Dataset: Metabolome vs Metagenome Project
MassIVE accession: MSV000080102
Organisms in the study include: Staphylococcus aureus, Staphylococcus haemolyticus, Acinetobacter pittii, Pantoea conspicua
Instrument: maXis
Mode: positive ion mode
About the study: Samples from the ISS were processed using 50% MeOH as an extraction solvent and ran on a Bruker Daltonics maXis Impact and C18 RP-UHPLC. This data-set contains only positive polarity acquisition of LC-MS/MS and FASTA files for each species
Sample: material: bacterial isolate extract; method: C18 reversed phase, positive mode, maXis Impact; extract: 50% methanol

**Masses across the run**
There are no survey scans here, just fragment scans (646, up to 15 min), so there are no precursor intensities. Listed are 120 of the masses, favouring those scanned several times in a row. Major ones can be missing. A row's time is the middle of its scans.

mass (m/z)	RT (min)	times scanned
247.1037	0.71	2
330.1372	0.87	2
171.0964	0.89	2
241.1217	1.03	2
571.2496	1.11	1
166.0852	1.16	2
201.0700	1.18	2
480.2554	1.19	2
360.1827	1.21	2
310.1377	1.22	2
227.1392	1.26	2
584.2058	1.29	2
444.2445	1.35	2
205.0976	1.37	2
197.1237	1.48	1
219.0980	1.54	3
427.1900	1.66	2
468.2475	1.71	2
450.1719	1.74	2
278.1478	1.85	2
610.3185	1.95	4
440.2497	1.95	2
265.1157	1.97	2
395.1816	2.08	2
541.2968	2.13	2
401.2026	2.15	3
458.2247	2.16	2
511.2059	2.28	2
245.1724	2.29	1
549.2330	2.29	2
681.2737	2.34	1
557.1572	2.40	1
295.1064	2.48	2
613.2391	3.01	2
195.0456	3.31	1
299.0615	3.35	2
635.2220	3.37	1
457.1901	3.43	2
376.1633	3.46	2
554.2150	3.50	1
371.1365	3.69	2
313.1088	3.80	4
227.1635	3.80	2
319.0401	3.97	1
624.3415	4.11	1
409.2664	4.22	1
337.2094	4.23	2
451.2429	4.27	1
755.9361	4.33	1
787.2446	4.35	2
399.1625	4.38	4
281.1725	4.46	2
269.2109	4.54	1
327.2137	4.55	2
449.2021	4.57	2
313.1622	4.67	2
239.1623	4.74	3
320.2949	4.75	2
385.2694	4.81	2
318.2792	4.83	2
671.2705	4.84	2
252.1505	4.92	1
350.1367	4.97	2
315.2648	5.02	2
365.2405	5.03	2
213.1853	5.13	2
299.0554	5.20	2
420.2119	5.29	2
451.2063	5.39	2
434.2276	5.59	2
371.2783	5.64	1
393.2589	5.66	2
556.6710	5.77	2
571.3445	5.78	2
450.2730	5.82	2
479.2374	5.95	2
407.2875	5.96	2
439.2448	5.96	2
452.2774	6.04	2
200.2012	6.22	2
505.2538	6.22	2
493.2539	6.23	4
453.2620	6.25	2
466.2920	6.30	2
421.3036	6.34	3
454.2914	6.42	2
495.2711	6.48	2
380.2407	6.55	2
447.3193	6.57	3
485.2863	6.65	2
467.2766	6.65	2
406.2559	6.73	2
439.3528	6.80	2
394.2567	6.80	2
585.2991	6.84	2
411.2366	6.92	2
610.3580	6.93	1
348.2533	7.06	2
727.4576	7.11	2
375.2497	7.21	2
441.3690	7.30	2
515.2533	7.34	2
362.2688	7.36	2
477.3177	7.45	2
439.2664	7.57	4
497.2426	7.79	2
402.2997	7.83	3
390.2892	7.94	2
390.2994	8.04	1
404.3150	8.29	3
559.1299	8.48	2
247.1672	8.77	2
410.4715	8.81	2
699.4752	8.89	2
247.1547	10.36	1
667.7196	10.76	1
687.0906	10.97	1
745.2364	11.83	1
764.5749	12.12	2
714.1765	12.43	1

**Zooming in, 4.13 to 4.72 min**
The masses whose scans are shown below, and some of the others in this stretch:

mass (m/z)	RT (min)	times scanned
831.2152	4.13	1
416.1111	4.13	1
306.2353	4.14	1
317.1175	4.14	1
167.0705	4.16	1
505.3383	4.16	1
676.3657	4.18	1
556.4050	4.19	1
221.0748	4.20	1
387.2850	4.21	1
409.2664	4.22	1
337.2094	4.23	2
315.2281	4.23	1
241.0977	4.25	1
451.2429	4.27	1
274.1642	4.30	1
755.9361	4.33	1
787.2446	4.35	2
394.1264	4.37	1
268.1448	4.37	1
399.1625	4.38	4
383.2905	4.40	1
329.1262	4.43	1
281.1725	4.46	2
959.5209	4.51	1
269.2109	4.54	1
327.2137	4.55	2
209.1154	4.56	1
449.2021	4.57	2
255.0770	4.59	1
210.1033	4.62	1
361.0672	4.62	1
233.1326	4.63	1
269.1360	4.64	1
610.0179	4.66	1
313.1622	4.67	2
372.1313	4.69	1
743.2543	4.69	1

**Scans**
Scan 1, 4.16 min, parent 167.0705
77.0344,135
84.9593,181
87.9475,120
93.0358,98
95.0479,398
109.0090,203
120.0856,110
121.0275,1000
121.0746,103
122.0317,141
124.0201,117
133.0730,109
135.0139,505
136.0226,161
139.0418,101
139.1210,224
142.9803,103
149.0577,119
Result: C9H11O3+; most likely C9H10O3 as [M+H]+. No structure assigned. Some main peaks are unassigned, so the spectrum may be mixed.

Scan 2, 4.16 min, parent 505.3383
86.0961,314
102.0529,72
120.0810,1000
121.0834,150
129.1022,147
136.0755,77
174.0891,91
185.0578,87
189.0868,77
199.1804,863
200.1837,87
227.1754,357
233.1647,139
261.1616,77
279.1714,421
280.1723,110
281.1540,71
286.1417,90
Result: C27H45N4O5+; most likely C27H44N4O5 as [M+H]+. No structure assigned. Confidence 0.92. Class: Polypeptides.
Peak formulas, by exact mass:
m/z 279.1714 C15H23N2O3+
m/z 233.1647 C14H21N2O+
m/z 227.1754 C12H23N2O2+
m/z 199.1804 C11H23N2O+
m/z 189.0868 C7H13N2O4+
m/z 136.0755 C8H10NO+
m/z 129.1022 C6H13N2O+
m/z 120.0810 C8H10N+
m/z 86.0961 C5H12N+

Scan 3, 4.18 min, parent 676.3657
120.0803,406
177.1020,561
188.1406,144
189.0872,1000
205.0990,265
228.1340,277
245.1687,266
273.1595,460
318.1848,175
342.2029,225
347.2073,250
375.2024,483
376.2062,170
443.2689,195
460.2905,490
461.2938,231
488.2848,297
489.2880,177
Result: Low-mass fragments fit 120.0803 C8H10N+.

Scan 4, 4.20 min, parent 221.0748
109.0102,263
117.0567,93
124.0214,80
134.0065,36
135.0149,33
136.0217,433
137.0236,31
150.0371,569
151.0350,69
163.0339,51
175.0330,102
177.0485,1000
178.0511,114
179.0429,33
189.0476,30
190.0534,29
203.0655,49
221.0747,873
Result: [M+H]+ of 2-(4-Morpholinyl)benzothiazole (C11H12N2OS); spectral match. c1ccc2sc(N3CCOCC3)nc2c1. Belongs to Benzothiazoles.
Peak formulas, by exact mass:
m/z 221.0747 precursor
m/z 189.0476 C10H9N2S+
m/z 177.0485 C9H9N2S+
m/z 175.0330 C9H7N2S+
m/z 150.0371 C8H8NS+
m/z 136.0217 C7H6NS+
m/z 134.0065 C7H4NS+
m/z 124.0214 C6H6NS+
m/z 109.0102 C6H5S+

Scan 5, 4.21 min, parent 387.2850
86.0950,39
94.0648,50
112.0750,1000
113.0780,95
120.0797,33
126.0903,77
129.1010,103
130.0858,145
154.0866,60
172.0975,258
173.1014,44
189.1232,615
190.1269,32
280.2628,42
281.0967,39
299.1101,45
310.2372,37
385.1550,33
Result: Level 4: C20H38N2O5 | [M+H]+.
Peak formulas, by exact mass:
m/z 280.2628 C18H34NO+
m/z 189.1232 C8H17N2O3+
m/z 172.0975 C8H14NO3+
m/z 154.0866 C8H12NO2+
m/z 130.0858 C6H12NO2+
m/z 126.0903 C7H12NO+
m/z 112.0750 C6H10NO+
m/z 94.0648 C6H8N+

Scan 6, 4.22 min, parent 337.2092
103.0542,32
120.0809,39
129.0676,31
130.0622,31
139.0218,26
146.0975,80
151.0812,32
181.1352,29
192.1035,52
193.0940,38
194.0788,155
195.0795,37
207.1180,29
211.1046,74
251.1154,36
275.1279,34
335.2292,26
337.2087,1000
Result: Tentative composition C16H30N2NaO4+. This ion alone may not settle the call.

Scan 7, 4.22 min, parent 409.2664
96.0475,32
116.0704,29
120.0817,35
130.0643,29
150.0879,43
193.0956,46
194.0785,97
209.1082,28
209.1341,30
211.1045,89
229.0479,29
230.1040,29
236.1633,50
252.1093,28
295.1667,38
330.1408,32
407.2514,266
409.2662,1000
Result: Comes out with scan 5, and together they fit one molecule, C20H38N2O5, as [M+H]+ there and [M+Na]+ here. Going by this scan only: Low-mass fragments fit 130.0643 C9H8N+, 116.0704 C5H10NO2+.

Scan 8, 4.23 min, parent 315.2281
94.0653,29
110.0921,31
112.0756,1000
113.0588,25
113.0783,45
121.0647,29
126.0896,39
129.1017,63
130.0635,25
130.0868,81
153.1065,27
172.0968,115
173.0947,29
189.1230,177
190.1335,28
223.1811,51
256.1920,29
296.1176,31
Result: C16H31N2O4+; most likely C16H30N2O4 as [M+H]+. No structure assigned. Confidence 0.82.
Peak formulas, by exact mass:
m/z 223.1811 C13H23N2O+
m/z 189.1230 C8H17N2O3+
m/z 172.0968 C8H14NO3+
m/z 130.0868 C6H12NO2+
m/z 129.1017 C6H13N2O+
m/z 112.0756 C6H10NO+

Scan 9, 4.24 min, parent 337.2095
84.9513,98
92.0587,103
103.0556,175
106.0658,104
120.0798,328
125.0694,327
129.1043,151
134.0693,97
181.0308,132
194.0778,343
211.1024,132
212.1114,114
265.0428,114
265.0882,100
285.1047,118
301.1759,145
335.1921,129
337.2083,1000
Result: Elutes with scan 8, and together they fit one molecule, C16H30N2O4, as [M+H]+ there and [M+Na]+ here. That would make the ion C16H30N2NaO4+.

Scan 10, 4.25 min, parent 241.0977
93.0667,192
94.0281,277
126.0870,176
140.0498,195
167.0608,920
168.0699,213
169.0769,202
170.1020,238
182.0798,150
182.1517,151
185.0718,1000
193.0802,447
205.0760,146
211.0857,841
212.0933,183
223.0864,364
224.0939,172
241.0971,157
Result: Tentative composition C14H13N2O2+. Confidence 0.68.
Peak formulas, by exact mass:
m/z 241.0971 precursor
m/z 224.0939 C14H12N2O+•
m/z 223.0864 C14H11N2O+
m/z 212.0933 C13H12N2O+•
m/z 211.0857 C13H11N2O+
m/z 205.0760 C14H9N2+
m/z 185.0718 C11H9N2O+
m/z 167.0608 C11H7N2+
m/z 140.0498 C10H6N+
m/z 94.0281 C5H4NO+
Structure candidates for C14H12N2O2 [M+H]+, most likely first:
CCOC(=O)c1cc2c(cn1)[nH]c1ccccc12 (0.47)
none of these (0.53)

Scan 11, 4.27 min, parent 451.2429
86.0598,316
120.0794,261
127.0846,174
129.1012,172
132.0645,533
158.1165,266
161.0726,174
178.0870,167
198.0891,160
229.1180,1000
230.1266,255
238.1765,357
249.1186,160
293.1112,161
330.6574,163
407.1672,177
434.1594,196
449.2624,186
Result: Low-mass fragments fit 132.0645 C5H10NO3+, 86.0598 C4H8NO+.

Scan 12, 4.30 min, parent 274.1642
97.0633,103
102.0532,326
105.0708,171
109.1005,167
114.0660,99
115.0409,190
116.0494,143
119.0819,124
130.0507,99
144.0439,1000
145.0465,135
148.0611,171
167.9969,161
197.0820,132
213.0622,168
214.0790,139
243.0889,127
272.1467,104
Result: Low-mass fragments fit 130.0507 C5H8NO3+, 116.0494 C8H6N+, 109.1005 C8H13+.

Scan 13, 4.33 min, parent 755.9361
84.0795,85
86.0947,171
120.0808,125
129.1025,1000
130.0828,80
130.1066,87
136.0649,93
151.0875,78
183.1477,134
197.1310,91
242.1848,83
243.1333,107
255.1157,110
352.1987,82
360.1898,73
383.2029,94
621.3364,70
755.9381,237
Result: Low-mass fragments fit 129.1025 C6H13N2O+, 120.0808 C8H10N+.

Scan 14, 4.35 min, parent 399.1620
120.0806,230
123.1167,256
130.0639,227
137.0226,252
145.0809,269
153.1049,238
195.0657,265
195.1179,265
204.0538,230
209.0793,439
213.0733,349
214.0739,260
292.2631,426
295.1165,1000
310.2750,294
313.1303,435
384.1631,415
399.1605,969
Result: Low-mass fragments fit 123.1167 C9H15+, 120.0806 C8H10N+.

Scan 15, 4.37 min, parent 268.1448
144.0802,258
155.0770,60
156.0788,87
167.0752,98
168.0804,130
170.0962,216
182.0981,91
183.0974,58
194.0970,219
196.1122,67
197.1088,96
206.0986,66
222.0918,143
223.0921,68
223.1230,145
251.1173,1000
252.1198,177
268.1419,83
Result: C16H18N3O+; most likely C16H17N3O as [M+H]+. No structure assigned. Confidence 0.96.
Peak formulas, by exact mass:
m/z 268.1419 precursor
m/z 251.1173 C16H15N2O+
m/z 223.1230 C15H15N2+
m/z 222.0918 C15H12NO+
m/z 196.1122 C14H14N+
m/z 194.0970 C14H12N+
m/z 170.0962 C12H12N+
m/z 168.0804 C12H10N+
m/z 144.0802 C10H10N+
Structure candidates for C16H17N3O [M+H]+, most likely first:
NC(=O)C1=CN2CCc3c([nH]c4ccccc34)C2CC1 (in silico) (0.15)
none of these (0.85)

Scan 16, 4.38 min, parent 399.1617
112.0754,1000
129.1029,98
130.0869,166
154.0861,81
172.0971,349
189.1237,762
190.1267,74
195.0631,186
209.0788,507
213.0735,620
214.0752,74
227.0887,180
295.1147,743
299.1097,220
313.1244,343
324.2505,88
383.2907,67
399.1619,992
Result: C17H28NaO9+; most likely C17H28O9 as [M+Na]+. No structure assigned. Confidence 0.99. Class: Carboxylic acids and derivatives.
Peak formulas, by exact mass:
m/z 399.1619 precursor
m/z 313.1244 C13H22NaO7+
m/z 299.1097 C12H20NaO7+
m/z 295.1147 C13H20NaO6+
m/z 227.0887 C9H16NaO5+
m/z 213.0735 C8H14NaO5+
m/z 209.0788 C9H14NaO4+
m/z 195.0631 C8H12NaO4+
m/z 189.1237 C11H18NaO+
Structure candidates for C17H28O9 [M+Na]+, most likely first:
COC(=O)CC(C)OC(=O)CC(C)OC(=O)CC(C)OC(=O)CC(C)O (in silico) (0.17)
none of these (0.83)

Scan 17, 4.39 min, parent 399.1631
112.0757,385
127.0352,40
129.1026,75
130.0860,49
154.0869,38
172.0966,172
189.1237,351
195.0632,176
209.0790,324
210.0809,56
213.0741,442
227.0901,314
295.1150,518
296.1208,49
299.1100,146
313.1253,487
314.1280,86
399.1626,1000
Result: Low-mass fragments fit 154.0869 C8H12NO2+, 129.1026 C6H13N2O+. Ranked ion formulas (unconfirmed): C15H23N6O7+ 0.13.

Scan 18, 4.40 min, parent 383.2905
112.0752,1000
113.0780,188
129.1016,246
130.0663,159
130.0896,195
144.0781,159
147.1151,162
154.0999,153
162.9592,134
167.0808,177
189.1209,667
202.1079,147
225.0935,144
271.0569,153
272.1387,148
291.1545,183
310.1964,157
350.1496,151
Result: Tentative composition C21H39N2O4+. Some main peaks are unassigned, so the spectrum may be mixed.

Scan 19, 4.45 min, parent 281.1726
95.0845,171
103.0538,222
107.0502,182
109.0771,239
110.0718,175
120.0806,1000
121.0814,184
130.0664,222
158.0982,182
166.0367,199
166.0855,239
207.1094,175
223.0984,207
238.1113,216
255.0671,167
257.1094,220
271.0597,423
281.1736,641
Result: Low-mass fragments fit 120.0806 C8H10N+, 103.0538 C8H7+.

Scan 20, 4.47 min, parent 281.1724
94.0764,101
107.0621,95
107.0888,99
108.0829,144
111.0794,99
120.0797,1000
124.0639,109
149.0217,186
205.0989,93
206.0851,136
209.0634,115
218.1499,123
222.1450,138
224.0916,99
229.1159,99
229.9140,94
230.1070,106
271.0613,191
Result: Unassigned.

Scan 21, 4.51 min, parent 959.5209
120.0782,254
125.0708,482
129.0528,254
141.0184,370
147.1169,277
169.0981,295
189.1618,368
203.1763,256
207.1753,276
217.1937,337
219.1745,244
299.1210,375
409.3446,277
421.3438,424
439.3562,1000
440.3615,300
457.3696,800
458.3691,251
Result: The ion is C48H79O19+.

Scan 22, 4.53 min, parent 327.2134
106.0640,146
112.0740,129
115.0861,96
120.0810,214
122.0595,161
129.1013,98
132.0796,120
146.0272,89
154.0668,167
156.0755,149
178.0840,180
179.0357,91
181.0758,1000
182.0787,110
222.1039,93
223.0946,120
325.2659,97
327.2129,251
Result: Low-mass fragments fit 120.0810 C8H10N+, 115.0861 C5H11N2O+.

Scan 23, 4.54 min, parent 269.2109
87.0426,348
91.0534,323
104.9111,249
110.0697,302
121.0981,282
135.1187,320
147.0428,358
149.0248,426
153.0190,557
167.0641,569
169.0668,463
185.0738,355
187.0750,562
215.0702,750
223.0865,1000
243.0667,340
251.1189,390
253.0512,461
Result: No confident match or formula.

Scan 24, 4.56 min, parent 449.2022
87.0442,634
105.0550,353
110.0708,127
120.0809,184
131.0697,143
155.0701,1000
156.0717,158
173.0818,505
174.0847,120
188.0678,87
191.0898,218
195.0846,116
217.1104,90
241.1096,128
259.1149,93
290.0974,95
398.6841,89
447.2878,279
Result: Low-mass fragments fit 120.0809 C8H10N+, 110.0708 C5H8N3+, 105.0550 C4H9O3+, 87.0442 C4H7O2+.

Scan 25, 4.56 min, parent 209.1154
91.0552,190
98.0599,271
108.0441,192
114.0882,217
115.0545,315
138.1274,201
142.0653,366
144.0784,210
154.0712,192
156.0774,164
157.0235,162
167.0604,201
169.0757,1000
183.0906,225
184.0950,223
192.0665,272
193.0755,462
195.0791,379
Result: Not annotated.

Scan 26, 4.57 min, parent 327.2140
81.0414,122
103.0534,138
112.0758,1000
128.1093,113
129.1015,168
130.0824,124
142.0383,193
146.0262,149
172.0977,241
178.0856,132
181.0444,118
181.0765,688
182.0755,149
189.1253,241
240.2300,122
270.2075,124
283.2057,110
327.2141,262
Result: Low-mass fragments fit 112.0758 C6H10NO+, 103.0534 C8H7+.

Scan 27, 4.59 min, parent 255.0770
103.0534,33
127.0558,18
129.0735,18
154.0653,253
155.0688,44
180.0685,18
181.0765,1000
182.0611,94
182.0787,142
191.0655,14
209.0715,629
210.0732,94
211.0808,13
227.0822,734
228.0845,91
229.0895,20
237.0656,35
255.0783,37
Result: C14H11N2O3+; most likely C14H10N2O3 as [M+H]+. No structure assigned. Confidence 0.99.
Peak formulas, by exact mass:
m/z 255.0783 precursor
m/z 227.0822 C13H11N2O2+
m/z 209.0715 C13H9N2O+
m/z 181.0765 C12H9N2+
m/z 154.0653 C11H8N+
Structure candidates for C14H10N2O3 [M+H]+, most likely first:
9H-Pyrido(3,4-b)indole-3-carboxylic acid, 1-acetyl-, CC(=O)c1nc(C(=O)O)cc2c1[nH]c1ccccc12 (0.15)
O=C(O)c1cc2c([nH]c3ccccc32)c(C=CO)n1 (in silico) (0.10)
none of these (0.75)

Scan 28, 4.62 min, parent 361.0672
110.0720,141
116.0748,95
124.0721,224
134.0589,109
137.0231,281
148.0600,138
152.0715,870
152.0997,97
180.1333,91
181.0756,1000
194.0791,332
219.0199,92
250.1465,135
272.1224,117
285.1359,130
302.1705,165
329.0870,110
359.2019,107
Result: Unknown.

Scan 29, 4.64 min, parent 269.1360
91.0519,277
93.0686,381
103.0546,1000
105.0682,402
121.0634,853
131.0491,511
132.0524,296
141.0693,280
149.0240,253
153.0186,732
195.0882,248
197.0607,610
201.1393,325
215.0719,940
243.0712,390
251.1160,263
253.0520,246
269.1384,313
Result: Low-mass fragments fit 141.0693 C11H9+, 103.0546 C8H7+.

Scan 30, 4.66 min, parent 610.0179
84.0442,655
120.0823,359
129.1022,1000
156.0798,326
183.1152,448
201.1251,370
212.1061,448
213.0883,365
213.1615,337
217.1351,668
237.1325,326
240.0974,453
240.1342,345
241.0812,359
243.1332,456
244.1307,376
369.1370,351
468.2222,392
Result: Low-mass fragments fit 156.0798 C11H10N+, 84.0442 C4H6NO+.

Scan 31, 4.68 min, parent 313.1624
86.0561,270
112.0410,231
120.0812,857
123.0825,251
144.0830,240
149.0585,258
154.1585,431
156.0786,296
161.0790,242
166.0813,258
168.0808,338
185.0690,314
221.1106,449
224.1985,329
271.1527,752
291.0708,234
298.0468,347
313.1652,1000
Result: Losses from the precursor: C2H2O to 271.1527. Low-mass fragments fit 154.1585 C10H20N+, 120.0812 C8H10N+.

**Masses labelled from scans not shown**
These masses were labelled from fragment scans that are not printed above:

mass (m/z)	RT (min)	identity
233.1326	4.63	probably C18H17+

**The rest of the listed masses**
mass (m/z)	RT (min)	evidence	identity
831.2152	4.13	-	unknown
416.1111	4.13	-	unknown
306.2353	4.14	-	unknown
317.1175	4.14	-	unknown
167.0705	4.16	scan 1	probably C9H10O3 [M+H]+ (the spectrum may be mixed)
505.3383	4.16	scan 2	probably C27H44N4O5 [M+H]+
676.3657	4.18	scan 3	unknown
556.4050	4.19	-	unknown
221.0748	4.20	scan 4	putatively 2-(4-Morpholinyl)benzothiazole, C11H12N2OS [M+H]+, usually a lab contaminant
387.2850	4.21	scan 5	probably C20H38N2O5 [M+H]+
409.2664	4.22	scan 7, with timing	probably [M+Na]+ of the molecule that gives 387.2850 (C20H38N2O5)
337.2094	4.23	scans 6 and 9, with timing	probably [M+Na]+ of the molecule that gives 315.2281 (C16H30N2O4)
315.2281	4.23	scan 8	probably C16H30N2O4 [M+H]+
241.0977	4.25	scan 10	tentatively C14H13N2O2+
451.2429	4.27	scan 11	unknown
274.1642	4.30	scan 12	unknown
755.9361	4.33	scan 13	unknown
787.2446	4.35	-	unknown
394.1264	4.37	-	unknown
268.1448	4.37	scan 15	probably C16H17N3O [M+H]+
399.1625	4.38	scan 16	probably C17H28O9 [M+Na]+
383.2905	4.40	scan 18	tentatively C21H39N2O4+ (the spectrum may be mixed)
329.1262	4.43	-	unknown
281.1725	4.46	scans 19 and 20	unknown
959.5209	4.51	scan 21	probably C48H79O19+
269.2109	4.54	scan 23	unknown
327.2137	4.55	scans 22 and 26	unknown
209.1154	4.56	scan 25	unknown
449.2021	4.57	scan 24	unknown
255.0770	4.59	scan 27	probably C14H10N2O3 [M+H]+
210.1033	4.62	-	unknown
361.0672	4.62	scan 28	unknown
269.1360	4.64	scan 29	unknown
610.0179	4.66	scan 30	unknown
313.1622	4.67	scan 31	unknown
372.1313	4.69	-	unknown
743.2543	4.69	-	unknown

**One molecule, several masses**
- At 4.21 min, 2 masses probably come from one molecule, C20H38N2O5: 387.2850 [M+H]+ and 409.2664 [M+Na]+.
- At 4.23 min, 2 masses probably come from one molecule, C16H30N2O4: 315.2281 [M+H]+ and 337.2094 [M+Na]+.